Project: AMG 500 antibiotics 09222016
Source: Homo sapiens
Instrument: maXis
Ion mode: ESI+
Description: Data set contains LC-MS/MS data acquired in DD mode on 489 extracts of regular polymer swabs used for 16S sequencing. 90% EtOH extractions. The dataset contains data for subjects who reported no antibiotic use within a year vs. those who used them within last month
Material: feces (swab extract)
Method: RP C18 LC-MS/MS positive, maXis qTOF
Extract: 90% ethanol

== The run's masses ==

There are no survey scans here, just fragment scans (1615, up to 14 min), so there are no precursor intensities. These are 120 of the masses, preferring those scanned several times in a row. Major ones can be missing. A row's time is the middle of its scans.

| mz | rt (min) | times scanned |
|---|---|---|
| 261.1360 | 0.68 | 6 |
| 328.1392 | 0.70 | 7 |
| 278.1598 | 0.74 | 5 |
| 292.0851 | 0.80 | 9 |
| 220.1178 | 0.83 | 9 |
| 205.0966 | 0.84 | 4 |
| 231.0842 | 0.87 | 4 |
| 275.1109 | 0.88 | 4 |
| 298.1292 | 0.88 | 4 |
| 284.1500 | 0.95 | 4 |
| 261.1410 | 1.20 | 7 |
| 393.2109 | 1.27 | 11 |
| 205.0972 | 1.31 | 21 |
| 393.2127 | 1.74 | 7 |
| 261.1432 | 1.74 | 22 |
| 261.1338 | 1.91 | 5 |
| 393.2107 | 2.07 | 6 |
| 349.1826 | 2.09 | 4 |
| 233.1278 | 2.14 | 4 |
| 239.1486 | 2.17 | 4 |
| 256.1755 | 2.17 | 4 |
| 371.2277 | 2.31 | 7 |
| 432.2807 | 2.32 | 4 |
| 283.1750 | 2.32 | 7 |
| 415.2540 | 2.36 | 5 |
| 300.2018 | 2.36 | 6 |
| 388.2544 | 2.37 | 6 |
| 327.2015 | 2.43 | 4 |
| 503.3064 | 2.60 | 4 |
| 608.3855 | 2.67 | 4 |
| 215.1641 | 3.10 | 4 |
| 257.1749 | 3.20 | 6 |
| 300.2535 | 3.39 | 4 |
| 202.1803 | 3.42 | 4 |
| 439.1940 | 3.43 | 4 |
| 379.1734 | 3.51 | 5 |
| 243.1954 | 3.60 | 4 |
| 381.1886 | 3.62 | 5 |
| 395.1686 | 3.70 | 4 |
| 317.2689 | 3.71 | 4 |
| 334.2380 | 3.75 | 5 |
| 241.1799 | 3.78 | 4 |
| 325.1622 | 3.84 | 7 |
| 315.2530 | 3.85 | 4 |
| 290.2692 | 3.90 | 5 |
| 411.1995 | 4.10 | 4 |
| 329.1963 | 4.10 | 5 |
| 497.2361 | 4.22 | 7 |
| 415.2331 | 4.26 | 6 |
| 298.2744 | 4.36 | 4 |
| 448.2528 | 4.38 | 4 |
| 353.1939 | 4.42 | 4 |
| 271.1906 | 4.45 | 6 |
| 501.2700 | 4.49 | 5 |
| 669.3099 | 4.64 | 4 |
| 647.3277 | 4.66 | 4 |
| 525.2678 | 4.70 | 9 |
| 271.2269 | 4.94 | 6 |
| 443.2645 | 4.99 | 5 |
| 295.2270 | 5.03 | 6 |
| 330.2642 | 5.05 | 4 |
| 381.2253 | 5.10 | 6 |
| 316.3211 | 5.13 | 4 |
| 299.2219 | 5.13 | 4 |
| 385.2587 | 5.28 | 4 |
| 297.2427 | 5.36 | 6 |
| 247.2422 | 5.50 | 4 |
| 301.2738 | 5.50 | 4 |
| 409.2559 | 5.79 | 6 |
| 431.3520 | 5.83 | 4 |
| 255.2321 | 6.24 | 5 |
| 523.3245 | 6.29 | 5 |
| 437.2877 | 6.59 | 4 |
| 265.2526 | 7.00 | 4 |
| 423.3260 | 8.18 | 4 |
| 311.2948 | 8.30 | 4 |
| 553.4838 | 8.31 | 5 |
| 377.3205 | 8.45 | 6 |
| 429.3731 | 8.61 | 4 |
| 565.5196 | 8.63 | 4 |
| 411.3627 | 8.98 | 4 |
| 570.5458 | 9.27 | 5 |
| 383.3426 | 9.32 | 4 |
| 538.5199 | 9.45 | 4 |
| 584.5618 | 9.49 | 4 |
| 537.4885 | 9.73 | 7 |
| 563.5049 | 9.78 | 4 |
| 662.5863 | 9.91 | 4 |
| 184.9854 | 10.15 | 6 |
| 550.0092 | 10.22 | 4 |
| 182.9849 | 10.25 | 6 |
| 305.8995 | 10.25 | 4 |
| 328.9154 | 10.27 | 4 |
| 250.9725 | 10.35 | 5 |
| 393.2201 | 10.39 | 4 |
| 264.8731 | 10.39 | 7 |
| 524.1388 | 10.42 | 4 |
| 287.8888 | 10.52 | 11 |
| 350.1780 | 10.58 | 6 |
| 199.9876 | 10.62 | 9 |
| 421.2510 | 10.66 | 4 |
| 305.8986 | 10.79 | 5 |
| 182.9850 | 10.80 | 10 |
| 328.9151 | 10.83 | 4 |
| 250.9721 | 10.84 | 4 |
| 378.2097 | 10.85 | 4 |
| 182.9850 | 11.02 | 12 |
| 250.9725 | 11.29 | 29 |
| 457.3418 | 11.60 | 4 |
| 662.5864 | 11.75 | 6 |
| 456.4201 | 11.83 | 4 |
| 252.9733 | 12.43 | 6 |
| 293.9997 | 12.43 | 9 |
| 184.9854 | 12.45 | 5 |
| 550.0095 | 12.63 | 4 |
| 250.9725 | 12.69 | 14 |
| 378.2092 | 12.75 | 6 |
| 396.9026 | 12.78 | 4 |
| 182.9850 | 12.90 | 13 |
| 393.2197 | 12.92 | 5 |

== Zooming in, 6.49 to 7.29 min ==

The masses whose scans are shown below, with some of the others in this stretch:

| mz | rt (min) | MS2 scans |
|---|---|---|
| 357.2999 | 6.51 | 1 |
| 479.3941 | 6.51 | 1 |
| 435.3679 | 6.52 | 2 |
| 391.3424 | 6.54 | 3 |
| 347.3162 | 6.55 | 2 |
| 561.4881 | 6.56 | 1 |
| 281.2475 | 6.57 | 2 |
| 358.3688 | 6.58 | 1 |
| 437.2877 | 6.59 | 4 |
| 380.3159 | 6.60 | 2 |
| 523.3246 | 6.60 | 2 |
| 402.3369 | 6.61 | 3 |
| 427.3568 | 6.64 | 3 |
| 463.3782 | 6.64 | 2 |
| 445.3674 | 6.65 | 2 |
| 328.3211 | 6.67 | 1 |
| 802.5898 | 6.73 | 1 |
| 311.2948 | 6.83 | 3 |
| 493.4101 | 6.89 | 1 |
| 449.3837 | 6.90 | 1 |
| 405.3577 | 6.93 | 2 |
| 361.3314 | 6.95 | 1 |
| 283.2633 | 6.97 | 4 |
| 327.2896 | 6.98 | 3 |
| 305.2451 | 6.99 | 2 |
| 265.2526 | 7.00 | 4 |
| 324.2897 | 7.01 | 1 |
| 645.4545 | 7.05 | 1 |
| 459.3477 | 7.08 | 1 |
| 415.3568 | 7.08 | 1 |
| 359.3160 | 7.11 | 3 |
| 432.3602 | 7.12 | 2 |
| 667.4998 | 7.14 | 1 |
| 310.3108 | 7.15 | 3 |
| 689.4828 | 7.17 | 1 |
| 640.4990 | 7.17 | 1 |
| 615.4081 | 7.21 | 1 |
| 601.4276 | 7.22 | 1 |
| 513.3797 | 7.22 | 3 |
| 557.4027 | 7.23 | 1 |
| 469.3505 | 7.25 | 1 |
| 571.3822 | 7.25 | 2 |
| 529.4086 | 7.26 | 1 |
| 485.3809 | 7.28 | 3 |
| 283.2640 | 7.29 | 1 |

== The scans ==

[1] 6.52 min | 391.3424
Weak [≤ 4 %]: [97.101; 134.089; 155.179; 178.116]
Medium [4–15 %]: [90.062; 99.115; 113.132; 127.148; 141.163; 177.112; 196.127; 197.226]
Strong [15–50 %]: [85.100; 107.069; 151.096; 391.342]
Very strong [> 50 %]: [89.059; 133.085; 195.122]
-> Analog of 3,6,9,12-Tetraoxatetracosan-1-ol (CCCCCCCCCCCCOCCOCCOCCOCCO); mass difference +28.0313, +C2H4. Formula C22H46O5, [M+H]+. Reads as C2H4 more (chain two carbons longer, or two methyls). The formula is firmer than the structure.
Fragment ions:
  85.100 C6H13+
  97.101 C7H13+
  107.069 C4H11O3+
  113.132 C8H17+
  127.148 C9H19+
  141.163 C10H21+
  151.096 C6H15O4+
  195.122 C8H19O5+ (C14H28 lost)
  197.226 C14H29+ (C8H18O5 lost)
  391.342 precursor

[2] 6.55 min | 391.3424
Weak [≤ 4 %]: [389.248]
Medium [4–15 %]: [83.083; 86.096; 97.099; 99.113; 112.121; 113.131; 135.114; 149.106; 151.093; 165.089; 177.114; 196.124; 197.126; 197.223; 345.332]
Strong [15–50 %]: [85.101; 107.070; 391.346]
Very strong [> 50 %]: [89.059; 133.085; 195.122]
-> C22H47O5+; most likely C22H46O5 as [M+H]+. No structure assigned. Confidence 0.97. Likely class: Organooxygen compounds.
Fragment ions:
  85.101 C6H13+
  107.070 C4H11O3+
  195.122 C8H19O5+ (C14H28 lost)
Candidates for C22H46O5 [M+H]+, with the chance of each:
  0.48 2-[2-[2-(2-tetradecoxyethoxy)ethoxy]ethoxy]ethanol, CCCCCCCCCCCCCCOCCOCCOCCOCCO
  0.52 none of these

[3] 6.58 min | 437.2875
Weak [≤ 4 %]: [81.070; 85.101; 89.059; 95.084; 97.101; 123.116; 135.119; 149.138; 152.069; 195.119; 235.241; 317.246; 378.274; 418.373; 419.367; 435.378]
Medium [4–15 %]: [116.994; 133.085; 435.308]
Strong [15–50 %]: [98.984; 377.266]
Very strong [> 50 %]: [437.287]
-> C23H42NaO6+; most likely C23H42O6 as [M+Na]+. No structure assigned. Confidence 0.95.
Fragment ions:
  81.070 C6H9+
  85.101 C6H13+
  95.084 C7H11+
  123.116 C9H15+
  377.266 C23H37O4+
  437.287 precursor
Candidates for C23H42O6 [M+Na]+, with the chance of each:
  0.07 CCCCCCCCCCCCCCC(OC(C)=O)C(COC(C)=O)OC(C)=O (in silico)
  0.05 methyl 9,10-diacetyloxyoctadecanoate, CCCCCCCCC(OC(C)=O)C(CCCCCCCC(=O)OC)OC(C)=O
  0.03 CCCCCCCCCCCCCC(CC(COC(C)=O)OC(C)=O)OC(C)=O (in silico)
  0.85 none of these

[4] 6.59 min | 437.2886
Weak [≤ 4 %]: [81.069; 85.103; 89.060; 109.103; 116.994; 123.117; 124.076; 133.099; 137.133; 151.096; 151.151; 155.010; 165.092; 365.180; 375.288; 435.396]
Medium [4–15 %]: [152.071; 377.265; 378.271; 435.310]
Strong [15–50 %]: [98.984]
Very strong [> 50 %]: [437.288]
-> C23H42NaO6+; most likely C23H42O6 as [M+Na]+. No structure assigned. Confidence 0.94.
Fragment ions:
  81.069 C6H9+
  377.265 C21H38NaO4+ (C2H4O2 lost)
  437.288 precursor
Candidates for C23H42O6 [M+Na]+, with the chance of each:
  0.07 CCCCCCCCCCCCCCC(OC(C)=O)C(COC(C)=O)OC(C)=O (in silico)
  0.05 methyl 9,10-diacetyloxyoctadecanoate, CCCCCCCCC(OC(C)=O)C(CCCCCCCC(=O)OC)OC(C)=O
  0.03 CCCCCCCCCCCCCC(CC(COC(C)=O)OC(C)=O)OC(C)=O (in silico)
  0.85 none of these

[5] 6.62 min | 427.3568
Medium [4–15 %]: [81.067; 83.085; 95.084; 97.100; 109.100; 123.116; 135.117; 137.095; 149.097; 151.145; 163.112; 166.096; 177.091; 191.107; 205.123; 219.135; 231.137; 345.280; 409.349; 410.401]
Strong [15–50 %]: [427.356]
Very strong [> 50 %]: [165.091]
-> The ion is C29H47O2+. Confidence 0.94. Likely class: Prenol lipids.
Fragment ions:
  83.085 C6H11+
  97.100 C7H13+
  109.100 C8H13+
  123.116 C9H15+
  135.117 C10H15+
  137.095 C9H13O+
  149.097 C10H13O+
  163.112 C11H15O+
  165.091 C10H13O2+
  177.091 C11H13O2+
  191.107 C12H15O2+
  231.137 C15H19O2+ (C14H28 lost)
  427.356 precursor
Candidates for C29H46O2 [M+H]+, with the chance of each:
  0.28 CC(C)=CCCC(C)=CCCC(C)CCCC1(C)CCc2c(C)c(O)c(C)c(C)c2O1
  0.72 none of these

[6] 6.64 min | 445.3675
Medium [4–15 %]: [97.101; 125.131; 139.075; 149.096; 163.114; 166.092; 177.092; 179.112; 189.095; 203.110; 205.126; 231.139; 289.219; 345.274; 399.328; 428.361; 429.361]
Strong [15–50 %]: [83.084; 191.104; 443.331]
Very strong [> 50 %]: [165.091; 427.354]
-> The ion is C29H49O3+. A better scan would help confirm this.

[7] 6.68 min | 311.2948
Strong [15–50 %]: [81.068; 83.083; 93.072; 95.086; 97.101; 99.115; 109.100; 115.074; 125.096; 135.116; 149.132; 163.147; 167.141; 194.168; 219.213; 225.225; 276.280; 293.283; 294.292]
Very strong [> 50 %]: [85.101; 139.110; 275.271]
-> The ion is C20H39O2+. May be an in-source fragment.

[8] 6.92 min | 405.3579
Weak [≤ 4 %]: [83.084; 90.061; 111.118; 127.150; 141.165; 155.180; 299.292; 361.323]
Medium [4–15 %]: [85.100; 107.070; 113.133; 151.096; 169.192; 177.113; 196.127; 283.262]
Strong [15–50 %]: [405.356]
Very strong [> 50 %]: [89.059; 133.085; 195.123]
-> Tentatively 2-[2-[2-(2-pentadecoxyethoxy)ethoxy]ethoxy]ethanol, CCCCCCCCCCCCCCCOCCOCCOCCOCCO or a related isomer (C23H48O5, [M+H]+). Confidence 0.68. Likely class: Organooxygen compounds.
Fragment ions:
  85.100 C6H13+
  107.070 C4H11O3+
  113.133 C8H17+
  151.096 C6H15O4+
  195.123 C8H19O5+
  405.356 precursor

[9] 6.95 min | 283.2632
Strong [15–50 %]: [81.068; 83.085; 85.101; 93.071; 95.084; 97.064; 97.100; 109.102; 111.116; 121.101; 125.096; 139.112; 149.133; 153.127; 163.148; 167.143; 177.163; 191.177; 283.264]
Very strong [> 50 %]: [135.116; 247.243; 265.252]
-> The ion is C18H35O2+. May be an in-source fragment. Confidence 1.00.
Fragment ions:
  83.085 C6H11+
  85.101 C6H13+ (C12H22O2 lost)
  93.071 C7H9+
  97.064 C6H9O+ (C12H26O lost)
  97.100 C7H13+ (C11H22O2 lost)
  111.116 C8H15+ (C10H20O2 lost)
  121.101 C9H13+
  125.096 C8H13O+ (C10H22O lost)
  135.116 C10H15+
  139.112 C9H15O+ (C9H20O lost)
  149.133 C11H17+
  153.127 C10H17O+ (C8H18O lost)
  167.143 C11H19O+ (C7H16O lost)
  265.252 C18H33O+ (H2O lost)
  283.264 precursor

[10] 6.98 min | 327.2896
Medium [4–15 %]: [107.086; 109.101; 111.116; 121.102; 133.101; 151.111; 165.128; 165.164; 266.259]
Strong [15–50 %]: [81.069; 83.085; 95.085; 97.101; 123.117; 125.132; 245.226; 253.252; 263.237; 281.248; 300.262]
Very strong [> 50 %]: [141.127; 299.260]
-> C20H39O3+; most likely C20H38O3 as [M+H]+. No structure assigned. Confidence 0.98.
Fragment ions:
  81.069 C6H9+
  83.085 C6H11+
  95.085 C7H11+
  97.101 C7H13+
  107.086 C8H11+
  109.101 C8H13+
  111.116 C8H15+
  123.117 C9H15+
  125.132 C9H17+
  133.101 C10H13+
  141.127 C9H17O+ (C11H22O2 lost)
  151.111 C10H15O+
  165.128 C11H17O+
  165.164 C12H21+ (C8H18O3 lost)
  245.226 C18H29+
  253.252 C17H33O+ (C3H6O2 lost)
  263.237 C18H31O+
Candidates for C20H38O3 [M+H]+, with the chance of each:
  0.25 ethyl 10-oxooctadecanoate, CCCCCCCCC(=O)CCCCCCCCC(=O)OCC
  0.75 none of these

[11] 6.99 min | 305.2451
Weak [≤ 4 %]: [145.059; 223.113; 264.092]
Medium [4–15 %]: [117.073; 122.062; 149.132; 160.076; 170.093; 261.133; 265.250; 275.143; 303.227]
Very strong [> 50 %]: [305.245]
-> The ion is C18H34NaO2+. This ion alone may not settle the call.

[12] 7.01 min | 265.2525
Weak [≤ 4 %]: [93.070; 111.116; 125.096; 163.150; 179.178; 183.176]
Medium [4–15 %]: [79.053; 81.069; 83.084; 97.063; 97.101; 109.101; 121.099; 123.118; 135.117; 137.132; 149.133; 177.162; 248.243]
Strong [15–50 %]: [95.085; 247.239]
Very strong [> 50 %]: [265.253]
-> The ion is C18H33O+. Confidence 1.00. Likely class: Fatty Acyls.
Fragment ions:
  79.053 C6H7+ (C12H26O lost)
  81.069 C6H9+ (C12H24O lost)
  93.070 C7H9+ (C11H24O lost)
  95.085 C7H11+ (C11H22O lost)
  97.063 C6H9O+ (C12H24 lost)
  97.101 C7H13+ (C11H20O lost)
  109.101 C8H13+ (C10H20O lost)
  111.116 C8H15+ (C10H18O lost)
  125.096 C8H13O+ (C10H20 lost)
  135.117 C10H15+ (C8H18O lost)
  137.132 C10H17+ (C8H16O lost)
  149.133 C11H17+ (C7H16O lost)
  177.162 C13H21+ (C5H12O lost)
  179.178 C13H23+ (C5H10O lost)
  265.253 precursor

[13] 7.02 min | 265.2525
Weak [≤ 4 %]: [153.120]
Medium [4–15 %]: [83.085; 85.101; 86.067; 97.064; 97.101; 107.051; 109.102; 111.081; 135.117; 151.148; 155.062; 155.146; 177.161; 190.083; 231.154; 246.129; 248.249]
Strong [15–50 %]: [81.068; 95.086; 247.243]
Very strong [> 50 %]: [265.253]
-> The ion is C18H33O+.

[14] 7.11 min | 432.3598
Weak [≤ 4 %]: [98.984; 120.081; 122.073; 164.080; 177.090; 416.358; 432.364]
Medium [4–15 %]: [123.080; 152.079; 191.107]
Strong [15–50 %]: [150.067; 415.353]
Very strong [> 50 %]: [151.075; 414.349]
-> Mass differences fit H2O to 414.349. Fragments with one fitting formula: 151.075 C9H11O2+, 123.080 C8H11O+. Candidate ion formulas, none certain: C24H51NO3P+ 0.17.

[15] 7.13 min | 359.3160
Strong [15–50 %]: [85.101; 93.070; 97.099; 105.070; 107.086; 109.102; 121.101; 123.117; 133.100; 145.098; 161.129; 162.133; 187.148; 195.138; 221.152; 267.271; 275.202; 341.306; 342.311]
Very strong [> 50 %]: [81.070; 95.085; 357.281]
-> The ion is C21H43O4+.

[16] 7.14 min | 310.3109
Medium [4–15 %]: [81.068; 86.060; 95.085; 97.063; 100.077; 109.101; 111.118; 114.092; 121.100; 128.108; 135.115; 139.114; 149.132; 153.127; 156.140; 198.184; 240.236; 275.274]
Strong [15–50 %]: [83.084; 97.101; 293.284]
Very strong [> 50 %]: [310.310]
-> A weak lead: FA 20:1 amide, C20H39NO, [M+H]+. A better scan would help confirm this. Confidence 0.69.
Fragment ions:
  86.060 C4H8NO+
  95.085 C7H11+
  97.101 C7H13+
  109.101 C8H13+
  114.092 C6H12NO+ (C14H28 lost)
  121.100 C9H13+
  149.132 C11H17+
  153.127 C10H17O+ (C10H23N lost)
  198.184 C12H24NO+ (C8H16 lost)
  293.284 C20H37O+ (NH3 lost)
  310.310 precursor

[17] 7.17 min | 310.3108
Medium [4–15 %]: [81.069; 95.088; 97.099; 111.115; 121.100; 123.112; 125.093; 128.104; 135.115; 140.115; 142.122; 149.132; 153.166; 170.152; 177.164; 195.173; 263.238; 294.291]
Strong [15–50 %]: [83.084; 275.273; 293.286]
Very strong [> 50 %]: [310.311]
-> The ion is C20H40NO+.

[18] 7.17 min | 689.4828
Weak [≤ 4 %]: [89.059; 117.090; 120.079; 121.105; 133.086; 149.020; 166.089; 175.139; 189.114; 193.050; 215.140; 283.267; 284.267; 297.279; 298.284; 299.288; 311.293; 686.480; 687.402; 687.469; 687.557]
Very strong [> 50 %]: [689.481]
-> Fragments with one fitting formula: 89.059 C4H9O2+.

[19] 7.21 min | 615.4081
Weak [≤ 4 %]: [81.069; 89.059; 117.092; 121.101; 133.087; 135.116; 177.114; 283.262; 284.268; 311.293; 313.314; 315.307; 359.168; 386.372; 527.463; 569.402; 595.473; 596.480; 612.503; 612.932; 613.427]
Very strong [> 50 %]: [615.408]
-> Fragments with one fitting formula: 135.116 C10H15+, 121.101 C9H13+, 89.059 C4H9O2+.

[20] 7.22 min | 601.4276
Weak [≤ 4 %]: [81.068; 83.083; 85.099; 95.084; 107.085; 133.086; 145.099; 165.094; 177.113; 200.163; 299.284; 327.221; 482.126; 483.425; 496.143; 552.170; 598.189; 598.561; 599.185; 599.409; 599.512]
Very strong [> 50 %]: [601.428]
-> Tentative composition C31H62NaO9+. This ion alone may not settle the call.

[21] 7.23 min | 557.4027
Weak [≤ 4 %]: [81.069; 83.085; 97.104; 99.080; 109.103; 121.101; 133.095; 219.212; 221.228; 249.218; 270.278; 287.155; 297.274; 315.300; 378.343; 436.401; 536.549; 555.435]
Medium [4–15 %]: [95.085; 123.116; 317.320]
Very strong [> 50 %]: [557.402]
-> Fragments with one fitting formula: 121.101 C9H13+.

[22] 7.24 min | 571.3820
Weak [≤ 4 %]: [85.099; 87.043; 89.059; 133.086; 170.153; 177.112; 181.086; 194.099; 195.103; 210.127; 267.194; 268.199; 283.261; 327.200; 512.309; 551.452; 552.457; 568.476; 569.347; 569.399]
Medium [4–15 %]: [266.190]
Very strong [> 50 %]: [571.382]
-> Fragments with one fitting formula: 170.153 C10H20NO+, 133.086 C6H13O3+, 89.059 C4H9O2+.

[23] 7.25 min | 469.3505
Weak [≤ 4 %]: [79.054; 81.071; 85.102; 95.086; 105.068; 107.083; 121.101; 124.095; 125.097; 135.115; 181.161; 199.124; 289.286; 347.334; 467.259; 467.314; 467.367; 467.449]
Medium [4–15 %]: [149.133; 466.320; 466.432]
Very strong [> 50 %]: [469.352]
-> Mass differences fit C6H12O6 to 289.286. Fragments with one fitting formula: 121.101 C9H13+, 79.054 C6H7+.

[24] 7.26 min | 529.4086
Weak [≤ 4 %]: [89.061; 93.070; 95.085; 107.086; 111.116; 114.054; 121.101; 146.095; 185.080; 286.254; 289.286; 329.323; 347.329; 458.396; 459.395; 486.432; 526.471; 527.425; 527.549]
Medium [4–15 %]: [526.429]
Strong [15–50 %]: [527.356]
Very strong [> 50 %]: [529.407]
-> Tentative composition C28H58NaO7+. This ion alone may not settle the call.

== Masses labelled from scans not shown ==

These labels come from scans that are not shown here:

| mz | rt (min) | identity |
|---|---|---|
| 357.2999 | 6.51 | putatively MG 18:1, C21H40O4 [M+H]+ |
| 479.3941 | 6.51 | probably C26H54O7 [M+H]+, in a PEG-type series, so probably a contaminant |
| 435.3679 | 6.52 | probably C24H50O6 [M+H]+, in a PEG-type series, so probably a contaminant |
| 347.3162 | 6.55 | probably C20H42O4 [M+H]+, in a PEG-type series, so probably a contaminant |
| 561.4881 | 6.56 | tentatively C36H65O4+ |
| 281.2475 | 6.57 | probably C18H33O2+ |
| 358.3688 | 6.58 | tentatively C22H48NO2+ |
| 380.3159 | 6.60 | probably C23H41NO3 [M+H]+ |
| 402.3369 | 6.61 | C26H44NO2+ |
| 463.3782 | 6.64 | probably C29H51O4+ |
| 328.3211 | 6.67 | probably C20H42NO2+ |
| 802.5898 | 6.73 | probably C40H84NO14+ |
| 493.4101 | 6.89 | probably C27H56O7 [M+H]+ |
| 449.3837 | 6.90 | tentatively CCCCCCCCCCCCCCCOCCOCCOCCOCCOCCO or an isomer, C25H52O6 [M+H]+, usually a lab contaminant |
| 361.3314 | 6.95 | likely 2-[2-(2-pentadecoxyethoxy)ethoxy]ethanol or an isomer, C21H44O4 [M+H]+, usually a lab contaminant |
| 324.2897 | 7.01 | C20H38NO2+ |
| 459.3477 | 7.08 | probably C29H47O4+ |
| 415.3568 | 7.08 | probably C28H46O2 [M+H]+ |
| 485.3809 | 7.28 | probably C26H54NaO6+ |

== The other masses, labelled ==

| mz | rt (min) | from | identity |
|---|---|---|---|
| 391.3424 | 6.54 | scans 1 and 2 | probably C22H46O5 [M+H]+, in a PEG-type series, so probably a contaminant |
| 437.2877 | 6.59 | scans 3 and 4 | probably C23H42O6 [M+Na]+ |
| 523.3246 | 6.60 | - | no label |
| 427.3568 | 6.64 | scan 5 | C29H47O2+ |
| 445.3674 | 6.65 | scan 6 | probably C29H49O3+ |
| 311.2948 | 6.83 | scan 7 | probably C20H39O2+ |
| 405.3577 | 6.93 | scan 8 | tentatively 2-[2-[2-(2-pentadecoxyethoxy)ethoxy]ethoxy]ethanol or an isomer, C23H48O5 [M+H]+, usually a lab contaminant |
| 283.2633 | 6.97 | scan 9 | C18H35O2+ |
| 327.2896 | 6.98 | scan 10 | probably C20H38O3 [M+H]+ |
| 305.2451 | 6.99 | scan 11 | probably C18H34NaO2+ |
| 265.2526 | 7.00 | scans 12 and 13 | C18H33O+ |
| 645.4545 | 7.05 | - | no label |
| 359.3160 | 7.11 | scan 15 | probably C21H43O4+ |
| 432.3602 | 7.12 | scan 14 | no label |
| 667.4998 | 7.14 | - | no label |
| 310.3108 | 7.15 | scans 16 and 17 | tentatively FA 20:1 amide, C20H39NO [M+H]+ |
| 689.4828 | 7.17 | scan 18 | no label |
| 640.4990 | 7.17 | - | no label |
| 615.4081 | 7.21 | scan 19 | no label |
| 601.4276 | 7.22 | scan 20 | tentatively C31H62NaO9+ |
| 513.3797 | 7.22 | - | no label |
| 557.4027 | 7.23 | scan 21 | no label |
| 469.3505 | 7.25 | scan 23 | no label |
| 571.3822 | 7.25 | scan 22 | no label |
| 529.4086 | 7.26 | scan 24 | tentatively C28H58NaO7+ |
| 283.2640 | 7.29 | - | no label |